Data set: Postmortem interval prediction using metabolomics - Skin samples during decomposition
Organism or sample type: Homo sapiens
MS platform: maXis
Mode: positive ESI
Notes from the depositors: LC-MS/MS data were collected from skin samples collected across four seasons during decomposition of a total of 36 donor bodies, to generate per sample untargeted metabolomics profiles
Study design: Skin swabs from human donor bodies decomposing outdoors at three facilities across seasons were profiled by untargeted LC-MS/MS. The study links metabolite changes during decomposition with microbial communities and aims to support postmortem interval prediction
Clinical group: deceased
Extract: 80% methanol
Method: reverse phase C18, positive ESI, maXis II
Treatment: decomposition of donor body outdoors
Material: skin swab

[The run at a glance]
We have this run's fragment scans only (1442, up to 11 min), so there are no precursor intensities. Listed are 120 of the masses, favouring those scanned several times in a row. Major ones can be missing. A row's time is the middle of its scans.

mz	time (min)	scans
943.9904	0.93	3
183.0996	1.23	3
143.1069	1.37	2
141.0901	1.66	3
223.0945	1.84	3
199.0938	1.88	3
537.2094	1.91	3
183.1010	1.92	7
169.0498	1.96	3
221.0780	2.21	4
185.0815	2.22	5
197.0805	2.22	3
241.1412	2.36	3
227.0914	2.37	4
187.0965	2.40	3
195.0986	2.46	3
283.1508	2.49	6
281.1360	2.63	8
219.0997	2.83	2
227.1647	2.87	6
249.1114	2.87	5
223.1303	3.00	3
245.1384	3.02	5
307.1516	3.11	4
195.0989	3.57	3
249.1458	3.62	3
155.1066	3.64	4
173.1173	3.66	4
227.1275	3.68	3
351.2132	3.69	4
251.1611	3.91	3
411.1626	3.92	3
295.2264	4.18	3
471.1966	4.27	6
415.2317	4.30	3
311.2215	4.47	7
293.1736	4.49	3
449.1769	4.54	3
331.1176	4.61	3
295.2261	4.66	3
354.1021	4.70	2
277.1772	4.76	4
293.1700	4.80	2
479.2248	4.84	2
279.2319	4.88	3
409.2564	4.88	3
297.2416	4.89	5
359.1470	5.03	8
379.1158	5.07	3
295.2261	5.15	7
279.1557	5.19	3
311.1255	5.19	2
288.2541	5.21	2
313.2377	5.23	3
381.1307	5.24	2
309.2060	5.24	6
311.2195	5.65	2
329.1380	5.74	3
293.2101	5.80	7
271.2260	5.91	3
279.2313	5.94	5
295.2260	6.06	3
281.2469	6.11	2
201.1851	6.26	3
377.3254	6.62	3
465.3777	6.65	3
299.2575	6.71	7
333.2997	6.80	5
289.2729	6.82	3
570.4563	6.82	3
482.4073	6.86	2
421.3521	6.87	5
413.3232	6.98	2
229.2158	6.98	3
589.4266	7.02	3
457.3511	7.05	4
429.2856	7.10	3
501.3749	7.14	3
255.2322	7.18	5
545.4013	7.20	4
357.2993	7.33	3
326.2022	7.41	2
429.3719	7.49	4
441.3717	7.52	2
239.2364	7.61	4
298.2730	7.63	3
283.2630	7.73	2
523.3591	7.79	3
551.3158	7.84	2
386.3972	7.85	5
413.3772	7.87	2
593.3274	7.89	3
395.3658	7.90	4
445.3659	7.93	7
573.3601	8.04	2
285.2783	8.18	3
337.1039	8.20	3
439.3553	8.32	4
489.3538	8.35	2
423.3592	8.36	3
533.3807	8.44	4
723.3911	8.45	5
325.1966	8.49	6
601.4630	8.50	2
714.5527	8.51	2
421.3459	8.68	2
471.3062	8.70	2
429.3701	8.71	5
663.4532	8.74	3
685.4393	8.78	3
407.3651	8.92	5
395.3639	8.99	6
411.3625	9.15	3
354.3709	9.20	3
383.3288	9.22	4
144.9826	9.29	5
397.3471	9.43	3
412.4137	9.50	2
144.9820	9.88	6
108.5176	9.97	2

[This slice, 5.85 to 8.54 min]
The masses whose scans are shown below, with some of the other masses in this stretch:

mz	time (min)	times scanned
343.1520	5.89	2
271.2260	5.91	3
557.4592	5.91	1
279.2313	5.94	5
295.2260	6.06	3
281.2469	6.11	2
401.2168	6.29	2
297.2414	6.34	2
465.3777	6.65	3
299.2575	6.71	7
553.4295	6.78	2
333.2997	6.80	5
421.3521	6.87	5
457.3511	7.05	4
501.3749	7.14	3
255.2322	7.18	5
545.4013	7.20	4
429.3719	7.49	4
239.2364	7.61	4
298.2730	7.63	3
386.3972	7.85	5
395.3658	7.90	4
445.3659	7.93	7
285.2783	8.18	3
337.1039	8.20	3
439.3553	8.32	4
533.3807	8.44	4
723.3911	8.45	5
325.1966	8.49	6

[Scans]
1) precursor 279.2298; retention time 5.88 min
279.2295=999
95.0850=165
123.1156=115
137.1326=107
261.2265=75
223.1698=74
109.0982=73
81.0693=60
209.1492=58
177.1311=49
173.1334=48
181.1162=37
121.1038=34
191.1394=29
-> Ion formula C18H31O2+; adduct and structure open.

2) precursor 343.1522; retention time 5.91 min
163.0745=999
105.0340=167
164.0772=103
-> [M+H]+ of C20H22O5; best candidate, uncertain: Di(propylene glycol) dibenzoate, CC(COCC(C)OC(=O)c1ccccc1)OC(=O)c1ccccc1. Estimated probability 0.61. Likely class: Benzene and substituted derivatives.
Chance of each structure for C20H22O5 [M+H]+: 0.61 Di(propylene glycol) dibenzoate, CC(COCC(C)OC(=O)c1ccccc1)OC(=O)c1ccccc1; 0.11 2-(2-benzoyloxypropoxy)propyl benzoate, CC(COC(=O)c1ccccc1)OCC(C)OC(=O)c1ccccc1; 0.10 3-(3-benzoyloxypropoxy)propyl benzoate, O=C(OCCCOCCCOC(=O)c1ccccc1)c1ccccc1; 0.09 2-(1-benzoyloxypropan-2-yloxy)propyl benzoate, CC(COC(=O)c1ccccc1)OC(C)COC(=O)c1ccccc1; 0.09 other
Peak assignments: 105.0340 = C7H5O+; 163.0745 = C10H11O2+

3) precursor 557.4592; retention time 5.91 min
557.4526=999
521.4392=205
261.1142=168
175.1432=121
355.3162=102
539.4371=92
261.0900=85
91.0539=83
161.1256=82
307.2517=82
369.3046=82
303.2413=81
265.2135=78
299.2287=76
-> Best ion formula, uncertain: C36H61O4+. This scan alone may not settle the call.

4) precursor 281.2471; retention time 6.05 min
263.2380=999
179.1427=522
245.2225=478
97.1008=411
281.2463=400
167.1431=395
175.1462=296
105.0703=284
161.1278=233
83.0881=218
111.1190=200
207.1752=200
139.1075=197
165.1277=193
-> Ion formula C18H33O2+; adduct and structure open. Estimated probability 1.00.
Peak assignments: 97.1008 = C7H13+; 105.0703 = C8H9+; 165.1277 = C11H17O+; 167.1431 = C11H19O+; 179.1427 = C12H19O+; 207.1752 = C14H23O+ (loss of C4H10O); 263.2380 = C18H31O+ (loss of H2O); 281.2463 = C18H33O2+ precursor

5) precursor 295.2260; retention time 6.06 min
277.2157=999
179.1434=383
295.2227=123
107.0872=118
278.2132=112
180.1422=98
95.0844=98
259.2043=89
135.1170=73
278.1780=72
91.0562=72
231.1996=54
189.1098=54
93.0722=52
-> Ion C18H31O3+, likely [M+H]+ of C18H30O3; structure open. Estimated probability 0.92. Likely class: Fatty Acyls.
Peak assignments: 95.0844 = C7H11+; 107.0872 = C8H11+; 135.1170 = C10H15+; 179.1434 = C12H19O+; 259.2043 = C18H27O+ (loss of 2 H2O); 277.2157 = C18H29O2+ (loss of H2O)

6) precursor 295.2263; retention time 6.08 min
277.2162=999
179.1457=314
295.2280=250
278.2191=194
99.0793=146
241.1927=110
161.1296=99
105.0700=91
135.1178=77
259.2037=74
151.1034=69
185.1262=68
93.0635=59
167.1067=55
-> Ion C18H31O3+, likely [M+H]+ of C18H30O3; structure open. Estimated probability 0.90.
Peak assignments: 99.0793 = C6H11O+; 105.0700 = C8H9+; 135.1178 = C10H15+; 167.1067 = C10H15O2+; 241.1927 = C18H25+ (loss of 3 H2O); 259.2037 = C18H27O+ (loss of 2 H2O); 277.2162 = C18H29O2+ (loss of H2O); 295.2280 = C18H31O3+ precursor

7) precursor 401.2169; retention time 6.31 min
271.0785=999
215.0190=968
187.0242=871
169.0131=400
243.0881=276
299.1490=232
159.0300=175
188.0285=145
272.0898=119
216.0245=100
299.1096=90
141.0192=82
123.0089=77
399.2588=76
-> Ion C20H33O8+, likely [M+H]+ of C20H32O8; structure open. Estimated probability 0.96. Likely class: Carboxylic acids and derivatives.
Peak assignments: 141.0192 = C6H5O4+; 159.0300 = C6H7O5+; 169.0131 = C7H5O5+; 187.0242 = C7H7O6+; 215.0190 = C8H7O7+; 243.0881 = C11H15O6+; 271.0785 = C12H15O7+; 299.1096 = C14H19O7+; 299.1490 = C15H23O6+

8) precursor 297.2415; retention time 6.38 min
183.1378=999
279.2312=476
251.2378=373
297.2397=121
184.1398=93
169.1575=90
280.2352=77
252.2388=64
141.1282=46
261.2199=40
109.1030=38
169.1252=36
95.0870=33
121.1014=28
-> Ion C18H33O3+, likely [M+H]+ of C18H32O3; structure open. Estimated probability 0.83.
Peak assignments: 141.1282 = C9H17O+; 169.1575 = C11H21O+; 183.1378 = C11H19O2+; 251.2378 = C17H31O+ (loss of CH2O2); 261.2199 = C18H29O+ (loss of 2 H2O); 279.2312 = C18H31O2+ (loss of H2O); 297.2397 = C18H33O3+ precursor

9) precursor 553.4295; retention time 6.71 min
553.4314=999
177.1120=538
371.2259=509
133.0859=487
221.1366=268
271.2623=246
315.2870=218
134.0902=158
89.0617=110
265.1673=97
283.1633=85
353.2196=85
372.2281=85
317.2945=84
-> Ion C29H61O9+, likely [M+H]+ of C29H60O9; structure open. Estimated probability 0.92. Likely class: Organooxygen compounds.
Chance of each structure for C29H60O9 [M+H]+: 0.36 CCCCCCCCCCCCCOCCOCCOCCOCCOCCOCCOCCOCCO; 0.05 CC(C)CCCCCCCCCCOCCOCCOCCOCCOCCOCCOCCOCCO; 0.59 other
Peak assignments: 133.0859 = C6H13O3+; 177.1120 = C8H17O4+; 221.1366 = C10H21O5+; 265.1673 = C12H25O6+; 271.2623 = C17H35O2+; 315.2870 = C19H39O3+; 353.2196 = C16H33O8+; 371.2259 = C16H35O9+; 553.4314 = C29H61O9+ precursor

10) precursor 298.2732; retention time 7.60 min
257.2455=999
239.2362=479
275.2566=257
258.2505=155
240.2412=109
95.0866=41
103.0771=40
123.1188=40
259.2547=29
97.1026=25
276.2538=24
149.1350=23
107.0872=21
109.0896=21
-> Ion formula C18H36NO2+; adduct and structure open. Estimated probability 0.95.
Peak assignments: 95.0866 = C7H11+; 239.2362 = C16H31O+ (loss of C2H5NO); 257.2455 = C16H33O2+ (loss of C2H3N)

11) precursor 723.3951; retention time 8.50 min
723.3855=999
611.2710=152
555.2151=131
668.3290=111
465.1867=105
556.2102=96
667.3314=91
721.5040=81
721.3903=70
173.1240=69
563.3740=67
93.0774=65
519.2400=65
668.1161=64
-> Ion C39H48FN10O3+; neutral C39H47FN10O3, RDBE 21; structure open.
Peak assignments: 611.2710 = C31H32FN10O3+; 667.3314 = C35H40FN10O3+ (loss of C4H8); 723.3855 = C39H48FN10O3+ precursor

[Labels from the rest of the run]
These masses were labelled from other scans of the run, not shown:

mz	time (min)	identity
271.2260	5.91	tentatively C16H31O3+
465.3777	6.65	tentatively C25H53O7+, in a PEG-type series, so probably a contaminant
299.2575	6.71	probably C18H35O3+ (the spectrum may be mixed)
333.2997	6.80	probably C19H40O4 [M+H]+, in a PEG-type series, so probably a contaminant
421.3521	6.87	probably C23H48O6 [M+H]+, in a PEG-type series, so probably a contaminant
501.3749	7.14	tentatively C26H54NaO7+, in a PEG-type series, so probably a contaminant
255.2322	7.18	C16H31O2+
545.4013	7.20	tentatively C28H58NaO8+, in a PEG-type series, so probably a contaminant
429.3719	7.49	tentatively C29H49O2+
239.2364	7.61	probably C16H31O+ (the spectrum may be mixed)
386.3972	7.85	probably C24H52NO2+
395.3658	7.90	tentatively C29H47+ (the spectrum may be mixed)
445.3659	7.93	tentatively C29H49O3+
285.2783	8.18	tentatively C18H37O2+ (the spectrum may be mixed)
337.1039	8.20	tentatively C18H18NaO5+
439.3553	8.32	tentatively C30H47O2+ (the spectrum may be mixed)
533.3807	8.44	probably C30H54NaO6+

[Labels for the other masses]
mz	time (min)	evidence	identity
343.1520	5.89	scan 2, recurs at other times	tentatively Di(propylene glycol) dibenzoate, C20H22O5 [M+H]+, usually a lab contaminant (perhaps background, or a peak's tail)
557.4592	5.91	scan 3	tentatively C36H61O4+
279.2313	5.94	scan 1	probably C18H31O2+
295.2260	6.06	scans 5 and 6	probably C18H30O3 [M+H]+
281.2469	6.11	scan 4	C18H33O2+
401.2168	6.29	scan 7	probably C20H32O8 [M+H]+
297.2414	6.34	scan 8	probably C18H32O3 [M+H]+
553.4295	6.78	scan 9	probably C29H60O9 [M+H]+, in a PEG-type series, so probably a contaminant
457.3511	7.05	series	likely an ethoxylated polymer, one of a series with steps of C2H4O
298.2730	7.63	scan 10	C18H36NO2+
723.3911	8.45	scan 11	C39H48FN10O3+
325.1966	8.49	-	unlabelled